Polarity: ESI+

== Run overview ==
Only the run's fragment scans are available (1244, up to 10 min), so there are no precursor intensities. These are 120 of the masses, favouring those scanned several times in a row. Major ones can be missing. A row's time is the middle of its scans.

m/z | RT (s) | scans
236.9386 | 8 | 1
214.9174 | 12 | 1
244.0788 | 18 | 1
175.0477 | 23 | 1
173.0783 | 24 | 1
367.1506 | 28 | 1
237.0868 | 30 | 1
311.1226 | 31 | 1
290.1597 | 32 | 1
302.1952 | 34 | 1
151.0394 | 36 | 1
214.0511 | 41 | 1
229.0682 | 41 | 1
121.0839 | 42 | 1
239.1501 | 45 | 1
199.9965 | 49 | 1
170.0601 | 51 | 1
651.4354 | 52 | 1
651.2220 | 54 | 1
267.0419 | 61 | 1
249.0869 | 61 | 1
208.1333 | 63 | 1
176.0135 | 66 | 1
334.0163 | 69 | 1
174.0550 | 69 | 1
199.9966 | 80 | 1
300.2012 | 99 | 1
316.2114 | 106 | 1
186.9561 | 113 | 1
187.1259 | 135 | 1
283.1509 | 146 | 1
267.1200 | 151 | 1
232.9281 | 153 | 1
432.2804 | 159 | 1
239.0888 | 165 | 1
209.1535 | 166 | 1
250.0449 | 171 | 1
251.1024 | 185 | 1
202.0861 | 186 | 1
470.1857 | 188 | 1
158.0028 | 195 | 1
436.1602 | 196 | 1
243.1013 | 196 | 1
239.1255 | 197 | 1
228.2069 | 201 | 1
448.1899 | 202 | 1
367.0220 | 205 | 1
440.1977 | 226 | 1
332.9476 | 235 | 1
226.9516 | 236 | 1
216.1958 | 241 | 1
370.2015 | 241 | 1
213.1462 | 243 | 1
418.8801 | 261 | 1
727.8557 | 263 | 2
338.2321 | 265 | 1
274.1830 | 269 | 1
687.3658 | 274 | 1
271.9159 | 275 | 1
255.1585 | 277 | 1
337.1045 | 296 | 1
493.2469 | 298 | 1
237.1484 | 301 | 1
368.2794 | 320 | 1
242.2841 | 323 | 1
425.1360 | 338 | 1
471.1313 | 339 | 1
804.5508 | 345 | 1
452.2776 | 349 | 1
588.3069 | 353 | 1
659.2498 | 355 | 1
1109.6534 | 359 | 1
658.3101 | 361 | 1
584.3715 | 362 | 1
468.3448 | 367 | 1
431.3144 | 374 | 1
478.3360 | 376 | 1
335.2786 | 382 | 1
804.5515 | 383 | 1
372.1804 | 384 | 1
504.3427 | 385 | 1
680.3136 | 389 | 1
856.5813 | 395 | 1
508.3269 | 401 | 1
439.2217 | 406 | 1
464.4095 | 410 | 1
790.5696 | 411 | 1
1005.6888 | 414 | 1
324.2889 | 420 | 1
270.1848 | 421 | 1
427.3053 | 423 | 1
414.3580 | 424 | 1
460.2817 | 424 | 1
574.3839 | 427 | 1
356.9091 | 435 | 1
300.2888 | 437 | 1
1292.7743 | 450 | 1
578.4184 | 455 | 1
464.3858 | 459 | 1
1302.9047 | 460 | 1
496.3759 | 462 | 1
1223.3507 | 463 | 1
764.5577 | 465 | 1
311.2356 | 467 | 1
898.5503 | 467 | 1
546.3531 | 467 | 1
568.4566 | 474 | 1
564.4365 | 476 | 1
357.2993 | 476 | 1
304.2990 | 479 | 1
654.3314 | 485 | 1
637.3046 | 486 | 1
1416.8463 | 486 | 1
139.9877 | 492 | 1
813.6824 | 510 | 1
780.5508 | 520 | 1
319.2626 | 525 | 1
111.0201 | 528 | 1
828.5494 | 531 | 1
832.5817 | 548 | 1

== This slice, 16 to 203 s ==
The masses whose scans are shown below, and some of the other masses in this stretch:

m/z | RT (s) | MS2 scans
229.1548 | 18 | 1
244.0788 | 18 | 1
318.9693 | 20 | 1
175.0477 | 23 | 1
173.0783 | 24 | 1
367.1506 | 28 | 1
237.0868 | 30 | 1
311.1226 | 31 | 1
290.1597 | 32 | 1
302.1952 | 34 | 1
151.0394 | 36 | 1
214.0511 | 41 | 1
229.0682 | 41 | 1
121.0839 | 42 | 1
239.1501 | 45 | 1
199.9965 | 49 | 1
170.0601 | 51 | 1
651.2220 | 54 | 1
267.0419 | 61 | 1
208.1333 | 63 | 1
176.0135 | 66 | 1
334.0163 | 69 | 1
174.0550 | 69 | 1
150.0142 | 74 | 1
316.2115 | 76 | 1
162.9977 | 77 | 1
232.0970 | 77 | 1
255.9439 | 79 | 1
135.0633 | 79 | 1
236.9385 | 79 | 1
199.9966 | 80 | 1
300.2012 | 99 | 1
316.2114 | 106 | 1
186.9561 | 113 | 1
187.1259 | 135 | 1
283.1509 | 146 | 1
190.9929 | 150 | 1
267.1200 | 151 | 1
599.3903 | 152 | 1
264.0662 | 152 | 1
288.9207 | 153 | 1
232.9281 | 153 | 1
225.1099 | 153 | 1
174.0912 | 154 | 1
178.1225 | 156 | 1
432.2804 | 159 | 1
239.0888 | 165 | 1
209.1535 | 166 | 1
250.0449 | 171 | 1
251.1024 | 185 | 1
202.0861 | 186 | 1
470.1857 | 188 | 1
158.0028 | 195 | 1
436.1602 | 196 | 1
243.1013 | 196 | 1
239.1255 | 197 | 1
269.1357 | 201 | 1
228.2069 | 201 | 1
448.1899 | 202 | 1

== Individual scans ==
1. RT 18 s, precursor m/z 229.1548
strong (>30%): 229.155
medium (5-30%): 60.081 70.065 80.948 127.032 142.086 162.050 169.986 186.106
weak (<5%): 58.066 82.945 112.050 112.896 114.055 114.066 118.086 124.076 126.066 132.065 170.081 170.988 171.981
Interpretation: The ion is C11H21N2O3+. This scan alone may not settle the call.

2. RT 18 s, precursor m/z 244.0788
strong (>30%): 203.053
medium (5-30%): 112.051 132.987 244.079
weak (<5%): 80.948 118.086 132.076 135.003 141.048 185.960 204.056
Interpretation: C8H15NNaO6+; most likely C8H15NO6 as [M+Na]+. No structure assigned. Confidence 0.93. Class: Organooxygen compounds. This scan alone may not settle the call.
Fragment ions:
244.079 C8H15NNaO6+ (precursor)
203.053 C6H12NaO6+ (C2H3N lost)
Structure candidates for C8H15NO6 [M+Na]+, most likely first:
N-acetylglucosamine, CC(=O)NC1C(O)OC(CO)C(O)C1O: 5%
N#CCC(O)C(O)C(O)C(O)C(O)CO (in silico): 4%
N-Acetyl-D-Mannosamine, CC(=O)NC(C=O)C(O)C(O)C(O)CO: 4%
2-ethanimidoyl-6-(hydroxymethyl)oxane-2,3,4,5-tetrol, CC(=N)C1(O)OC(CO)C(O)C(O)C1O: 3%
none of these: 84%

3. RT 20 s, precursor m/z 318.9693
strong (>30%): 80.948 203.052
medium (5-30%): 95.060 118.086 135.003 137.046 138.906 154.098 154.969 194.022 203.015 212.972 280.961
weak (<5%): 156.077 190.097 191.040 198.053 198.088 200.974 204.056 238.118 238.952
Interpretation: Neutral losses: C6H12O6 to 138.906. Low-mass fragments fit 118.086 C5H12NO2+, 95.060 C5H7N2+.

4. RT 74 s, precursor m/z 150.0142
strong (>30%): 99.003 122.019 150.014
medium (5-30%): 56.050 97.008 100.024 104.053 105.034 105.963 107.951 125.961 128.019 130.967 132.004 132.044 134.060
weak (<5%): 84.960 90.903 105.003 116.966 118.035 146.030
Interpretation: Neutral losses: H2O to 132.004, CO to 122.019.

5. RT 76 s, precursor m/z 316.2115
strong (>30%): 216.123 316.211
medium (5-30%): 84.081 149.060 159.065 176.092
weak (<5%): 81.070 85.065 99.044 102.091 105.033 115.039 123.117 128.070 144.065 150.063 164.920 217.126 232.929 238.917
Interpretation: Tentatively COC(=O)CCC(=O)OCCN1C(C)(C)CC(O)CC1(C)C (C16H29NO5, [M+H]+). Confidence 0.64.
Fragment ions:
316.211 C16H30NO5+ (precursor)
216.123 C10H18NO4+
176.092 C7H14NO4+
159.065 C7H11O4+
149.060 C9H9O2+
123.117 C9H15+
115.039 C5H7O3+
85.065 C5H9O+
84.081 C5H10N+
Structure candidates for C16H29NO5 [M+H]+, most likely first:
COC(=O)CCC(=O)OCCN1C(C)(C)CC(O)CC1(C)C: 64%
C=C(CC(=O)OC)OOCCN1C(C)(C)CC(O)CC1(C)C: 6%
COC(=O)CCC(=O)OCCN1C(C)(C)CCC(O)C1(C)C: 3%
none of these: 27%

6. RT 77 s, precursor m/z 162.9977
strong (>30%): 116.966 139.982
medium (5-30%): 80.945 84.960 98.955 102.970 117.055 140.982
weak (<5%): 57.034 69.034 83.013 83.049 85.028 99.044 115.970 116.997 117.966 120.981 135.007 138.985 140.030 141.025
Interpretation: Likely inorganic or metal-containing ion. This scan alone may not settle the call. Confidence 0.78.

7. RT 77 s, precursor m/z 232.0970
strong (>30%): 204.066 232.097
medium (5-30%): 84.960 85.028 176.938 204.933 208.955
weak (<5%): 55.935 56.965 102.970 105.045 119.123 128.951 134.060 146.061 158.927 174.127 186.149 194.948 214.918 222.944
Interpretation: Neutral losses: C2H4 to 204.066. Low-mass fragments fit 85.028 C4H5O2+.

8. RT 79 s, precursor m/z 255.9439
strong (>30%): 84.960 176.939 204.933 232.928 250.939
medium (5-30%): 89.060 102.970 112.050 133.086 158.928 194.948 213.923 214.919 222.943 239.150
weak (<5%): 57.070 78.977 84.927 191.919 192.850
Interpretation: Likely inorganic or metal-containing ion. Confidence 0.80.

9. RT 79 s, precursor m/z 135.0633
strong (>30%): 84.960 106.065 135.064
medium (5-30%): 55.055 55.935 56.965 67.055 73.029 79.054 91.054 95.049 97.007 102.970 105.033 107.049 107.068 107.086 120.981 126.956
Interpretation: The ion is C8H8NO+. The selected precursor is its M+1 isotope peak. Confidence 0.97.

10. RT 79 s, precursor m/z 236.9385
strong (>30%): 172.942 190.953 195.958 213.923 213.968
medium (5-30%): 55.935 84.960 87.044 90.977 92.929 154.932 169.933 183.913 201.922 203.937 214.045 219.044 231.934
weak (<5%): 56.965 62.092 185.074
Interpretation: Likely inorganic or metal-containing ion. Confidence 0.80.

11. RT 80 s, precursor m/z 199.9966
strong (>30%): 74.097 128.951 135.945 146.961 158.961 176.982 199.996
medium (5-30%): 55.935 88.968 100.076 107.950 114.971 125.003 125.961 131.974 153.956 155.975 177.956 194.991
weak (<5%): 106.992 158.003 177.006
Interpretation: Likely inorganic or metal-containing ion. Confidence 0.80.

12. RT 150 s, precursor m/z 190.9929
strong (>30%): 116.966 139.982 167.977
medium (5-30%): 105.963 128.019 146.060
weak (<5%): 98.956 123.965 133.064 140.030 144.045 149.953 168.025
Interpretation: Likely inorganic or metal-containing ion. Confidence 0.80.

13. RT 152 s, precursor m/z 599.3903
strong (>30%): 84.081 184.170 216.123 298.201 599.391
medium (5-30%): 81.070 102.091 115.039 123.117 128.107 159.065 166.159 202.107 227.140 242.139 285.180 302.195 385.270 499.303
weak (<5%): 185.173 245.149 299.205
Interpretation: Ion formula probably C31H55N2O9+. Confidence 0.67.
Fragment ions:
599.391 C31H55N2O9+ (precursor)
499.303 C25H43N2O8+
385.270 C20H37N2O5+
298.201 C16H28NO4+
245.149 C11H21N2O4+
242.139 C12H20NO4+
227.140 C11H19N2O3+
216.123 C10H18NO4+
202.107 C9H16NO4+
184.170 C11H22NO+
166.159 C11H20N+
159.065 C7H11O4+
128.107 C7H14NO+
123.117 C9H15+
115.039 C5H7O3+
102.091 C5H12NO+
84.081 C5H10N+
81.070 C6H9+

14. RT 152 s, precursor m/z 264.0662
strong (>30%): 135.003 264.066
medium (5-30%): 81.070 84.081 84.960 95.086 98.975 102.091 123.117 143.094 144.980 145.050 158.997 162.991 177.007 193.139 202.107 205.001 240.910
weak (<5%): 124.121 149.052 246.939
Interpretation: Low-mass fragments fit 102.091 C5H12NO+, 84.081 C5H10N+, 81.070 C6H9+.

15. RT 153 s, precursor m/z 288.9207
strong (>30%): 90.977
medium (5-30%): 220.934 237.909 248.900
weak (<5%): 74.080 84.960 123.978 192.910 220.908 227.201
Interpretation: Likely inorganic or metal-containing ion. Confidence 0.80.

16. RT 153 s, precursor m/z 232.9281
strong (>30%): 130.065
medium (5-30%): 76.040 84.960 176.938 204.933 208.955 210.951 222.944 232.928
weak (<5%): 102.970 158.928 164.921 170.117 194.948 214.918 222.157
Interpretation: Likely inorganic or metal-containing ion. Confidence 0.80.

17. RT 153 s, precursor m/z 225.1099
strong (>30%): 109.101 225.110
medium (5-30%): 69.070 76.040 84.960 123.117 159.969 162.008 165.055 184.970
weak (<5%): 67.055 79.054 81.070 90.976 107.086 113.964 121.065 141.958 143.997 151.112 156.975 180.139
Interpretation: The ion is C10H18NaO4+. Another ion of the same compound would help confirm this.

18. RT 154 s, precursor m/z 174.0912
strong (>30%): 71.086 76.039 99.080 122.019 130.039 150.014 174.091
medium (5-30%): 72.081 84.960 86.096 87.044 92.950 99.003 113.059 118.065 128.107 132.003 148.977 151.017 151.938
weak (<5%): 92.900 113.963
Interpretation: Low-mass fragments fit 130.039 C7H4N3+, 118.065 C8H8N+.

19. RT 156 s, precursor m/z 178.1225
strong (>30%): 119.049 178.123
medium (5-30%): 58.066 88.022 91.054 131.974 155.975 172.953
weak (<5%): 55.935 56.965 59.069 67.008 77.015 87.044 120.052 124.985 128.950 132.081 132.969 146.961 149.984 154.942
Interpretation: The ion is C11H16NO+. This scan alone may not settle the call. Confidence 0.98.
Fragment ions:
178.123 C11H16NO+ (precursor)
119.049 C8H7O+ (C3H9N lost)
91.054 C7H7+ (C4H9NO lost)
58.066 C3H8N+

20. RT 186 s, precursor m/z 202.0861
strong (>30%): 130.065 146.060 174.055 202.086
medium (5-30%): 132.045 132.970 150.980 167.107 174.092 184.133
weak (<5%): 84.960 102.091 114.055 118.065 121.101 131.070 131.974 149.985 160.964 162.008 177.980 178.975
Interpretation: The ion is C12H12NO2+. Confidence 0.99.
Fragment ions:
202.086 C12H12NO2+ (precursor)
174.092 C11H12NO+ (CO lost)
174.055 C10H8NO2+ (C2H4 lost)
146.060 C9H8NO+ (C3H4O lost)
132.045 C8H6NO+ (C4H6O lost)
130.065 C9H8N+ (C3H4O2 lost)

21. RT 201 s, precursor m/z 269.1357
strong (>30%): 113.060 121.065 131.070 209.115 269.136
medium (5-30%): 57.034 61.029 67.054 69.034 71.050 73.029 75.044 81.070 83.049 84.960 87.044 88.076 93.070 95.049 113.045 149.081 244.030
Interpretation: C12H22NaO5+; most likely C12H22O5 as [M+Na]+. No structure assigned. Another ion of the same compound would help confirm this. Confidence 0.91.
Fragment ions:
269.136 C12H22NaO5+ (precursor)
209.115 C10H18NaO3+ (C2H4O2 lost)
149.081 C6H13O4+
131.070 C6H11O3+
121.065 C8H9O+
113.060 C6H9O2+
95.049 C6H7O+
93.070 C7H9+
87.044 C4H7O2+
83.049 C5H7O+
81.070 C6H9+
75.044 C3H7O2+
73.029 C3H5O2+
71.050 C4H7O+
69.034 C4H5O+
67.054 C5H7+
61.029 C2H5O2+
57.034 C3H5O+

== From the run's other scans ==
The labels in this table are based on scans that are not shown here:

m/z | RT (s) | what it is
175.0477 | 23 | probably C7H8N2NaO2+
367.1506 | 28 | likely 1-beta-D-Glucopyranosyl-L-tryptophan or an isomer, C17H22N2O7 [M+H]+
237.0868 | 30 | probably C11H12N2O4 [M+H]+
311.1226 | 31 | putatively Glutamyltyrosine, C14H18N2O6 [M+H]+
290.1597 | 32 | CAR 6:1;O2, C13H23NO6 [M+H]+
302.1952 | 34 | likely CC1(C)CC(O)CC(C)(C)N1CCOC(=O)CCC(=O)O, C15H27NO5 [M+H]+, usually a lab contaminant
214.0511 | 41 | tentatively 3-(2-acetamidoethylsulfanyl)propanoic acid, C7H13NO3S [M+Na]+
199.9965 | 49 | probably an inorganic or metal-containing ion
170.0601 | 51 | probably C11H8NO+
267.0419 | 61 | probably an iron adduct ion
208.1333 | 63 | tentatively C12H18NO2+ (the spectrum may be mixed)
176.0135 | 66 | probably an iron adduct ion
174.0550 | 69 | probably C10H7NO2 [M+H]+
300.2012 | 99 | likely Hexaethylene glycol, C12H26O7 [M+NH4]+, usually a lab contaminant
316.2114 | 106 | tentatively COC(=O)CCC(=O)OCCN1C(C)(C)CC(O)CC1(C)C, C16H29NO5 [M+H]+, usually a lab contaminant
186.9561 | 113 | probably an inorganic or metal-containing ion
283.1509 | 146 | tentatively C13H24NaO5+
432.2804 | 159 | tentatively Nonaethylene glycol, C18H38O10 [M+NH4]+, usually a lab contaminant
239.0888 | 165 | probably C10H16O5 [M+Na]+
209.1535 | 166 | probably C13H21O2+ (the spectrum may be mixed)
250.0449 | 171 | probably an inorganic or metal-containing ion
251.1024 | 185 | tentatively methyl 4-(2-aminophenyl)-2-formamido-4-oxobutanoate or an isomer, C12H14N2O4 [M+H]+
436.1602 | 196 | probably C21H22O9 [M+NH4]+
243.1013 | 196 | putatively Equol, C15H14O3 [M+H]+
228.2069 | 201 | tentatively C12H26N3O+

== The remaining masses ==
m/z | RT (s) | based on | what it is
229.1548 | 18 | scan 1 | probably C11H21N2O3+
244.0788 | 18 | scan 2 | probably C8H15NO6 [M+Na]+
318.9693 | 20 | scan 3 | unknown
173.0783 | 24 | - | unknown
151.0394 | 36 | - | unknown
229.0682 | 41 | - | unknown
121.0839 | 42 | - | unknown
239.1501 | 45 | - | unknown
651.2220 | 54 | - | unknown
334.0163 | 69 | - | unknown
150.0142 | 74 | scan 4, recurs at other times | unknown (perhaps background, or a peak's tail)
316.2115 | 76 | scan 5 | tentatively COC(=O)CCC(=O)OCCN1C(C)(C)CC(O)CC1(C)C, C16H29NO5 [M+H]+, usually a lab contaminant
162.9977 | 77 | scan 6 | probably an inorganic or metal-containing ion
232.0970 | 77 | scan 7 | unknown
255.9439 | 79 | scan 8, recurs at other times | probably an inorganic or metal-containing ion (perhaps background, or a peak's tail)
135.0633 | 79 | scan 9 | perhaps an isotope peak of C8H8NO+
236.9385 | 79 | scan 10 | probably an inorganic or metal-containing ion
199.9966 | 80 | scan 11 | probably an inorganic or metal-containing ion
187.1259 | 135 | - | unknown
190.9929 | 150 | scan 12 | probably an inorganic or metal-containing ion
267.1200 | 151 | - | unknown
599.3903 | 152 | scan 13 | tentatively C31H55N2O9+
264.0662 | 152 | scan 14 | unknown
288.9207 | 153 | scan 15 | probably an inorganic or metal-containing ion
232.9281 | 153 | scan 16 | probably an inorganic or metal-containing ion
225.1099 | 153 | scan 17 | probably C10H18NaO4+
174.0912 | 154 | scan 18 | unknown
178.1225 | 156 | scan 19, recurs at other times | probably C11H16NO+ (perhaps background, or a peak's tail)
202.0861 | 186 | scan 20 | C12H12NO2+
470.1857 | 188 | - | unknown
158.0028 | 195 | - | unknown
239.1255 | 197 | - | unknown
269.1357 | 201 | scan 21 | probably C12H22O5 [M+Na]+
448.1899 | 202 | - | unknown